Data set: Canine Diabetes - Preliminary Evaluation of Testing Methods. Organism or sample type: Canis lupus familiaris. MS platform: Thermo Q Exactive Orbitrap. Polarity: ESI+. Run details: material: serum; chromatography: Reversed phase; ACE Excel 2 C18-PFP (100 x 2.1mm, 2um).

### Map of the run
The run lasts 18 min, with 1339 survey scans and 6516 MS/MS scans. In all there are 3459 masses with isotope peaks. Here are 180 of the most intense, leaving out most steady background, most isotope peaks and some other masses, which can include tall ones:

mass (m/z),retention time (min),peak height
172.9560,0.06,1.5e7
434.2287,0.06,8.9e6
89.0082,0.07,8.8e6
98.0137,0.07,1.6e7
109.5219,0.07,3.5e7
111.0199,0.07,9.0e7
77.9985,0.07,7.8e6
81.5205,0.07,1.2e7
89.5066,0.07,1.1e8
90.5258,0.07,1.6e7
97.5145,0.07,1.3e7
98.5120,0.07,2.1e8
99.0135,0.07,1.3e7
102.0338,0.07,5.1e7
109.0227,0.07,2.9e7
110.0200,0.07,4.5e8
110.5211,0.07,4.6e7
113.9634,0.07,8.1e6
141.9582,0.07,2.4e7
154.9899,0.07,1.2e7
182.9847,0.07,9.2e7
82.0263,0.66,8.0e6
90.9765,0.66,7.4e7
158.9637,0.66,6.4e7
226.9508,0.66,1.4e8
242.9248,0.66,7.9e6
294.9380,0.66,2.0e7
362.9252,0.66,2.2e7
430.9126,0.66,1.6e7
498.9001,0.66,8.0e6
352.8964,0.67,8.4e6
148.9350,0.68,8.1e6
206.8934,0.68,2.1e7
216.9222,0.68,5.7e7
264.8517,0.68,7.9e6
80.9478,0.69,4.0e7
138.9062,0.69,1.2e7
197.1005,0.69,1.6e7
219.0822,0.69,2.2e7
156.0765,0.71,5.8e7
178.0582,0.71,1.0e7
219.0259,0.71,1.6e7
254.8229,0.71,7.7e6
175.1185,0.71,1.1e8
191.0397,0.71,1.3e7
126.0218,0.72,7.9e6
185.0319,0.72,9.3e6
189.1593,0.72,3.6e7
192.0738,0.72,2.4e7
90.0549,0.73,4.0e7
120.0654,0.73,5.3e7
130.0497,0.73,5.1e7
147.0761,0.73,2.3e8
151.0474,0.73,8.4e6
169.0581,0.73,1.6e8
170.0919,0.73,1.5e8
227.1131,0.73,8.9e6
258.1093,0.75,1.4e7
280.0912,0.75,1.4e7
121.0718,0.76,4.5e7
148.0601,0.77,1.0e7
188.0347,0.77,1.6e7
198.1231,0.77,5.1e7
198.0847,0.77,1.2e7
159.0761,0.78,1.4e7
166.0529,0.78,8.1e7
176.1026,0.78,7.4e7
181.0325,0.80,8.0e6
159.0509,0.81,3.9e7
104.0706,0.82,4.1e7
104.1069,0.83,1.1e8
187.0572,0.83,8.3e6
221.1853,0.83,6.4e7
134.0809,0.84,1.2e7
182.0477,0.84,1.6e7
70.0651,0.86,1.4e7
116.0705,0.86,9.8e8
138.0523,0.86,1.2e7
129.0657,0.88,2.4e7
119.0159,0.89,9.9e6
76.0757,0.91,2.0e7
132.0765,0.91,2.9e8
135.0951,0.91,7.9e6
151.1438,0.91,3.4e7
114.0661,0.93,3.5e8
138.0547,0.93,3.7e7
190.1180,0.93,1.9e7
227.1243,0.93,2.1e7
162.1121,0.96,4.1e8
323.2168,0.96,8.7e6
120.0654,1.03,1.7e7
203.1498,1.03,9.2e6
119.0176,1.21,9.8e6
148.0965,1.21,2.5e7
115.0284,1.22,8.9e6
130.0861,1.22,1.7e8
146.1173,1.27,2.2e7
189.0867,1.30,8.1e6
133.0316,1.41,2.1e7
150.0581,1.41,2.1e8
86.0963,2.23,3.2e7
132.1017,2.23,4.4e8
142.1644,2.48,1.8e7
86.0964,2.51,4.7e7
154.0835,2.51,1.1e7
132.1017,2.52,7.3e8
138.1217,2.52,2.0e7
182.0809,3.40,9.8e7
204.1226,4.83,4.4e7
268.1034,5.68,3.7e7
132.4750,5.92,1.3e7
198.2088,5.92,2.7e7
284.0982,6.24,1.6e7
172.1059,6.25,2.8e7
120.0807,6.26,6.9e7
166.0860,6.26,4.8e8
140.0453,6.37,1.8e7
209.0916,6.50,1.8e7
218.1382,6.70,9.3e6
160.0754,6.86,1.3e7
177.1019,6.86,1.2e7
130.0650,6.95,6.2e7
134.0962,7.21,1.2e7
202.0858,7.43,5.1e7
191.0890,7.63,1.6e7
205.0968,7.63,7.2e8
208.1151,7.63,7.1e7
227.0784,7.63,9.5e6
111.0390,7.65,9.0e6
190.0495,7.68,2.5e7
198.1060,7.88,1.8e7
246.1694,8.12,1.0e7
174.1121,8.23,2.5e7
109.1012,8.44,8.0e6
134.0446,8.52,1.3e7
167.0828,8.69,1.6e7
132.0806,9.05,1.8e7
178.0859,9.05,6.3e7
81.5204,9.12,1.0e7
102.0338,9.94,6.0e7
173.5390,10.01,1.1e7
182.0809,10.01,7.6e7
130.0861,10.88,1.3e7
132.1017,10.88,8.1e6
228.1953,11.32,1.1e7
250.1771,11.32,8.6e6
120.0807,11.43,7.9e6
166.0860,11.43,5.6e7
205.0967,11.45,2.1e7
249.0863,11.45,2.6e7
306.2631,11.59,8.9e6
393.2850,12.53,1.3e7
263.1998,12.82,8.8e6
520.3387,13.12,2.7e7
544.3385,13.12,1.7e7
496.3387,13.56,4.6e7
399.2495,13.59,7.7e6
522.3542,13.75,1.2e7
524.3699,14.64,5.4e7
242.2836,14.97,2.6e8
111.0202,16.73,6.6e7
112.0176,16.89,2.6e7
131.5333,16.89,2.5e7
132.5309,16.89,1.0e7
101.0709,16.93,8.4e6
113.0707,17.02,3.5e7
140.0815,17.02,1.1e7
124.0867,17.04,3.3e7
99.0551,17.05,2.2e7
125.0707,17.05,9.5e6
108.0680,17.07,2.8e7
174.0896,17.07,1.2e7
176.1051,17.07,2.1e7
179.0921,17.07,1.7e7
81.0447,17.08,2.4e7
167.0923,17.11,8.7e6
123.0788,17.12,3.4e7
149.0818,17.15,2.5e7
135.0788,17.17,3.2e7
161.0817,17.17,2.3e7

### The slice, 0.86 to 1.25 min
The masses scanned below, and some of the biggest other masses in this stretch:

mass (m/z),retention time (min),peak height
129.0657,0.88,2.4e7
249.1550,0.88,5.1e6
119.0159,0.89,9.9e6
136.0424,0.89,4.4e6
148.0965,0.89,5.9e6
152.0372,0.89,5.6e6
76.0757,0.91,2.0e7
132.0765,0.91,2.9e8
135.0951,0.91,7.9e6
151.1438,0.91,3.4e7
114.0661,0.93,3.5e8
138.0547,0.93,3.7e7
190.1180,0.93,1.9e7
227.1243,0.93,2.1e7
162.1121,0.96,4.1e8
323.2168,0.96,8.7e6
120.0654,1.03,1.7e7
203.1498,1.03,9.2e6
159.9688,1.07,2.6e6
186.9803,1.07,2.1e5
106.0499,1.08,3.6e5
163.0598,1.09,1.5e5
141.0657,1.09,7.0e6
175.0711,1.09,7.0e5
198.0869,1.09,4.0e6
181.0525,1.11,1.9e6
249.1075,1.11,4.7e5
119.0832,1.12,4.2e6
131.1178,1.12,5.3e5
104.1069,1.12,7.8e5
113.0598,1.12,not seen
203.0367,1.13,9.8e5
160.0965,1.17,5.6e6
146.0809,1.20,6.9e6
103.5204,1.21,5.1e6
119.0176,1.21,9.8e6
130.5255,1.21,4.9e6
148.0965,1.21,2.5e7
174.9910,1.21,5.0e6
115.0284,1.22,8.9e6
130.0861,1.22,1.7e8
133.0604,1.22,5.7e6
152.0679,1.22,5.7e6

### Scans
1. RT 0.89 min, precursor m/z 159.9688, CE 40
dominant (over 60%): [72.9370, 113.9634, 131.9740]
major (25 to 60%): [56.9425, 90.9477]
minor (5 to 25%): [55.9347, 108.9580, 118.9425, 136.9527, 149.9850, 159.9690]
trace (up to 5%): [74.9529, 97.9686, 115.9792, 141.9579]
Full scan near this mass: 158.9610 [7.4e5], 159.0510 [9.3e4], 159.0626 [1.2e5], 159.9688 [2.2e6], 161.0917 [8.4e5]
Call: Reads as inorganic or metal-containing ion. Confidence 0.80.

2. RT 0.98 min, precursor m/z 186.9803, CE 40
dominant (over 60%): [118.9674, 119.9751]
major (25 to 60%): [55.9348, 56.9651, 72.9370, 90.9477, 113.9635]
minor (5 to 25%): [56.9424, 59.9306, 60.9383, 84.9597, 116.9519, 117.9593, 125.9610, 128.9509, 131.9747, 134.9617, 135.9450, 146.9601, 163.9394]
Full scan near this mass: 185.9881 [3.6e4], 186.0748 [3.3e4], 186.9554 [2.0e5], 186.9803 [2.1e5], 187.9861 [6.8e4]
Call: Reads as inorganic or metal-containing ion. Confidence 0.80. The spectrum may be mixed.

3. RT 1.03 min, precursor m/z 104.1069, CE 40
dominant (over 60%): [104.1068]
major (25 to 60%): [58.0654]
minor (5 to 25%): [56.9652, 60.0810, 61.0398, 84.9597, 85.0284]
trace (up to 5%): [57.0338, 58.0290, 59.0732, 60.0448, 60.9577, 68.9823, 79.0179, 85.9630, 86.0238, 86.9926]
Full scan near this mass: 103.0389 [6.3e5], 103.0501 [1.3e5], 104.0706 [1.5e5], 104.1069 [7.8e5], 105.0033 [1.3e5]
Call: Tentatively Choline, C[N+](C)(C)CCO or a related isomer (C5H14NO, [M]+). Confidence 0.53.
Peak formulas, by exact mass: 104.1068 = C5H14NO+ (precursor) | 60.0810 = C3H10N+ loss of C2H4O | 60.0448 = C2H6NO+ loss of C3H8 | 58.0654 = C3H8N+ loss of C2H6O | 57.0338 = C3H5O+
Possible structures for C5H14NO [M]+ (probability): Choline, C[N+](C)(C)CCO, p=0.34 | not listed, p=0.66

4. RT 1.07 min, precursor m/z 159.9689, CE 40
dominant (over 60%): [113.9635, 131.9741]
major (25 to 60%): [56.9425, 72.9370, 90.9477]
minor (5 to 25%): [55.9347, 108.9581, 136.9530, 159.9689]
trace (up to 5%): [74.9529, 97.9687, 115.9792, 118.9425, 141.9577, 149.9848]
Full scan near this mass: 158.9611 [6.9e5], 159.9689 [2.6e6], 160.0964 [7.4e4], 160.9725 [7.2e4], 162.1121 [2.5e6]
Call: Reads as inorganic or metal-containing ion. Confidence 0.80.

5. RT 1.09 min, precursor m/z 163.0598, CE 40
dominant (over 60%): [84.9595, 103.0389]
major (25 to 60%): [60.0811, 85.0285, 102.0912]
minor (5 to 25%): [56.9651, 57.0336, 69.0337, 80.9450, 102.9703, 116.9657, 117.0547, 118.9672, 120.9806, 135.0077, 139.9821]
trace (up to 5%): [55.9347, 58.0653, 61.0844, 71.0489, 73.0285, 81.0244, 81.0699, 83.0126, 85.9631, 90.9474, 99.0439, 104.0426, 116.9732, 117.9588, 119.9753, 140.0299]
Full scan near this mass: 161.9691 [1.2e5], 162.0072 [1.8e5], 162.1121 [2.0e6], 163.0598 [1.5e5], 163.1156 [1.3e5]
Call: Ion formula probably C6H11O5+. The spectrum may be mixed.

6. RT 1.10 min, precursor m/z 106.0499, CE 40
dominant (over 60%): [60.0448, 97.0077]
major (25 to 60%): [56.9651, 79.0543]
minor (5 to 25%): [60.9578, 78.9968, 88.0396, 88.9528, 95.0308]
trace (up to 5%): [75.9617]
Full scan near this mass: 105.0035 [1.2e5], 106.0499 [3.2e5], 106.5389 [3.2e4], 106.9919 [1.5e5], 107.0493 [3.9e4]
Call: Ion formula C3H8NO3+; adduct and structure open. A better scan would help confirm this. Some main peaks are unassigned, so the spectrum may be mixed.

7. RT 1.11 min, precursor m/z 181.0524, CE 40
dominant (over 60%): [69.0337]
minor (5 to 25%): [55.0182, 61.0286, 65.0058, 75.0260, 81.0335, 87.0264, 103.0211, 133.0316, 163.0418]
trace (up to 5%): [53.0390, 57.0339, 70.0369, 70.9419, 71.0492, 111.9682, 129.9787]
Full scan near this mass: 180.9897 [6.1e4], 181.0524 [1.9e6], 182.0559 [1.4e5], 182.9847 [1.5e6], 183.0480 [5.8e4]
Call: Ion formula C6H13O4S+; adduct and structure open. Confidence 0.99.
Peak formulas, by exact mass: 163.0418 = C6H11O3S+ loss of H2O | 133.0316 = C5H9O2S+ loss of CH4O2 | 103.0211 = C4H7OS+ loss of C2H6O3 | 87.0264 = C4H7S+ loss of C2H6O4 | 81.0335 = C5H5O+ | 75.0260 = C3H7S+ loss of C3H6O4 | 71.0492 = C4H7O+ loss of C2H6O3S | 69.0337 = C4H5O+ | 65.0058 = CH5OS+ loss of C5H8O3 | 61.0286 = C2H5O2+ loss of C4H8O2S | 55.0182 = C3H3O+

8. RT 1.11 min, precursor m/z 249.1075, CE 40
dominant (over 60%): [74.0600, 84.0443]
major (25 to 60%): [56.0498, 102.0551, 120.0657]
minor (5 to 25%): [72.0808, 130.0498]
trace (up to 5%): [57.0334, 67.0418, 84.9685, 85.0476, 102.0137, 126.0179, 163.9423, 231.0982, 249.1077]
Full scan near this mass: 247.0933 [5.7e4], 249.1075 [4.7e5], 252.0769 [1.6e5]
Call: [M+H]+ of C9H16N2O6, probably gamma-glutamylthreonine, CC(O)C(NC(=O)CCC(N)C(=O)O)C(=O)O. Confidence 0.76. Class: Carboxylic acids and derivatives.
Peak formulas, by exact mass: 249.1077 = C9H17N2O6+ (precursor) | 231.0982 = C9H15N2O5+ loss of H2O | 130.0498 = C5H8NO3+ (*C(=O)CCC(N)C(=O)O) | 120.0657 = C4H10NO3+ (*NC(C(=O)O)C(C)O) | 102.0551 = C4H8NO2+ (*CCC(N)C(=O)O) | 84.0443 = C4H6NO+ loss of C5H11NO5 | 74.0600 = C3H8NO+ loss of C6H9NO5 | 72.0808 = C4H10N+ loss of C5H7NO6 | 56.0498 = C3H6N+ loss of C6H11NO6
Possible structures for C9H16N2O6 [M+H]+ (probability): gamma-glutamylthreonine, CC(O)C(NC(=O)CCC(N)C(=O)O)C(=O)O, p=0.76 | not listed, p=0.24

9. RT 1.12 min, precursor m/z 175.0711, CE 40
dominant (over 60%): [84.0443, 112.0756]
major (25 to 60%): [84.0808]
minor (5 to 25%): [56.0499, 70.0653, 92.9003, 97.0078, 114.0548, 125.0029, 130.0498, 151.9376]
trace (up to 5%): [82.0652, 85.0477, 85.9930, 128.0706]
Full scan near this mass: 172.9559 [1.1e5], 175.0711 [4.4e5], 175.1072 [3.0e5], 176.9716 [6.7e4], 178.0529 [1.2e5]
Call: Ion formula probably C6H11N2O4+. Confidence 0.60.
Peak formulas, by exact mass: 130.0498 = C5H8NO3+ loss of CH3NO | 114.0548 = C5H8NO2+ loss of CH3NO2 | 84.0808 = C5H10N+ loss of CHNO4 | 84.0443 = C4H6NO+ loss of C2H5NO3 | 70.0653 = C4H8N+ loss of C2H3NO4 | 56.0499 = C3H6N+ loss of C3H5NO4

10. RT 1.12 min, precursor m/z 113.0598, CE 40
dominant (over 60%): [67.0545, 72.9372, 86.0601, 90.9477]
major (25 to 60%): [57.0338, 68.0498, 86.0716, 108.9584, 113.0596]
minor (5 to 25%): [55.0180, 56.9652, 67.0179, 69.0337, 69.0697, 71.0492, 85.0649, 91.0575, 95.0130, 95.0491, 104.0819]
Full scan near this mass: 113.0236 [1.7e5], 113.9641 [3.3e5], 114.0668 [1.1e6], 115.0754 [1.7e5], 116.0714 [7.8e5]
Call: Ion formula probably C6H9O2+.

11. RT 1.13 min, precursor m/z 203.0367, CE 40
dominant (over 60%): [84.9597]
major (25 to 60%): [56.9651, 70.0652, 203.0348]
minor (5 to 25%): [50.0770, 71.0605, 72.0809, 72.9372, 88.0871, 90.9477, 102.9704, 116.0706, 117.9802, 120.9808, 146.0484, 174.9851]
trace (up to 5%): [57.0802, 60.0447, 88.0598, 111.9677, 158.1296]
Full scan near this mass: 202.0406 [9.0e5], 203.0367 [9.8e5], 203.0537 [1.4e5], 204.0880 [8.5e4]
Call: Unknown.

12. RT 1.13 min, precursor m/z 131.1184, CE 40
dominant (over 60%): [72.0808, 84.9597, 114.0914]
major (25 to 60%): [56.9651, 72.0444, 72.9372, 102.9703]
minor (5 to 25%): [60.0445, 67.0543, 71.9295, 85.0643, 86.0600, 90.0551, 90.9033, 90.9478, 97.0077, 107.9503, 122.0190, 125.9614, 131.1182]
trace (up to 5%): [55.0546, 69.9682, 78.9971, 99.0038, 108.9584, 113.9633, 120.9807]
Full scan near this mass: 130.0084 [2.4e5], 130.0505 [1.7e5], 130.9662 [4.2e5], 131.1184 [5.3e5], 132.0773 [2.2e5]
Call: Neutral losses: NH3 to 114.0914, C2H7N to 86.0600, C3H9N to 72.0444.

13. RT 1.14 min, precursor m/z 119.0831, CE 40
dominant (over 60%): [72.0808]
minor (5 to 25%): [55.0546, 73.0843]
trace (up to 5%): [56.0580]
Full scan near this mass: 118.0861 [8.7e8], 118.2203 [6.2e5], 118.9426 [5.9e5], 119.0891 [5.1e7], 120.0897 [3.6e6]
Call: No annotation. The spectrum may be mixed.

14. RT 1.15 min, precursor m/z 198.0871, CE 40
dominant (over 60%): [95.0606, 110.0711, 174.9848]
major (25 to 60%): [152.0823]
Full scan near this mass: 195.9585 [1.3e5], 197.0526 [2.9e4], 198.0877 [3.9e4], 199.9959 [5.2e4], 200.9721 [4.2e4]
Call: [M+H]+ of C8H11N3O3, probably N-Acetylhistidine, CC(=O)NC(Cc1cnc[nH]1)C(=O)O. Confidence 0.71.
Peak formulas, by exact mass: 152.0823 = C7H10N3O+ loss of CH2O2 | 110.0711 = C5H8N3+ histidine immonium | 95.0606 = C5H7N2+ loss of C3H5NO3
Possible structures for C8H11N3O3 [M+H]+ (probability): N-Acetylhistidine, CC(=O)NC(Cc1cnc[nH]1)C(=O)O, p=0.71 | 2-acetamido-3-(1H-imidazol-2-yl)propanoic acid, CC(=O)NC(Cc1ncc[nH]1)C(=O)O (in silico), p=0.04 | not listed, p=0.25

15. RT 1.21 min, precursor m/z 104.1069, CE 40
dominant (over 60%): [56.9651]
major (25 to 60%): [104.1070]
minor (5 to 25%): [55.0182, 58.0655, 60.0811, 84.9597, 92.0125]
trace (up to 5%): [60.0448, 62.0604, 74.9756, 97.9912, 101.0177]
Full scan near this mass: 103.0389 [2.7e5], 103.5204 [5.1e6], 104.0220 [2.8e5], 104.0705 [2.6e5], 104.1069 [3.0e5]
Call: Ion formula probably C5H14NO+. A better scan would help confirm this. Some main peaks are unassigned, so the spectrum may be mixed. The spectrum may be mixed.

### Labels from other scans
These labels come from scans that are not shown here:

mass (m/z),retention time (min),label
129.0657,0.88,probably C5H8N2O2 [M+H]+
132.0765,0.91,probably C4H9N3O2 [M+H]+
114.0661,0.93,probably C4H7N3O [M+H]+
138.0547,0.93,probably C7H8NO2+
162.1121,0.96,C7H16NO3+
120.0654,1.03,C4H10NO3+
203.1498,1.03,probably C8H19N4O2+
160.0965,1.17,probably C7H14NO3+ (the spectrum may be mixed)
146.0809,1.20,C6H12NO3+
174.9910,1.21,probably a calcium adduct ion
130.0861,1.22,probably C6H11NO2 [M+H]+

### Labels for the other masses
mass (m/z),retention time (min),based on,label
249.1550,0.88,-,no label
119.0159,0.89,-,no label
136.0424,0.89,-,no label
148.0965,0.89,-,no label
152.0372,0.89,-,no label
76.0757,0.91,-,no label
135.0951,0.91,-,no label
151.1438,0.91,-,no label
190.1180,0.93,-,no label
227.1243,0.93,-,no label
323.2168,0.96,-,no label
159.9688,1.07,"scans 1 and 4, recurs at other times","probably an inorganic or metal-containing ion (perhaps background, or a peak's tail)"
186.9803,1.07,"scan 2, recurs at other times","probably an inorganic or metal-containing ion (perhaps background, or a peak's tail)"
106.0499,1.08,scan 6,probably C3H8NO3+ (the spectrum may be mixed)
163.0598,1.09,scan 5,tentatively C6H11O5+ (the spectrum may be mixed)
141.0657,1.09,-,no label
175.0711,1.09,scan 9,tentatively C6H11N2O4+
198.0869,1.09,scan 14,"likely N-Acetylhistidine, C8H11N3O3 [M+H]+"
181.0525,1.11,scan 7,C6H13O4S+
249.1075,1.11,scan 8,"likely gamma-glutamylthreonine, C9H16N2O6 [M+H]+"
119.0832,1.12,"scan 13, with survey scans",probably an isotope peak of 118.0861
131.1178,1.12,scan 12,no label
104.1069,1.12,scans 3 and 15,"tentatively Choline or an isomer, C5H14NO [M]+"
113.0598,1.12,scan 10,"tentatively C6H9O2+ (not in the survey scan, so doubtful)"
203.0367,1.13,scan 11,no label
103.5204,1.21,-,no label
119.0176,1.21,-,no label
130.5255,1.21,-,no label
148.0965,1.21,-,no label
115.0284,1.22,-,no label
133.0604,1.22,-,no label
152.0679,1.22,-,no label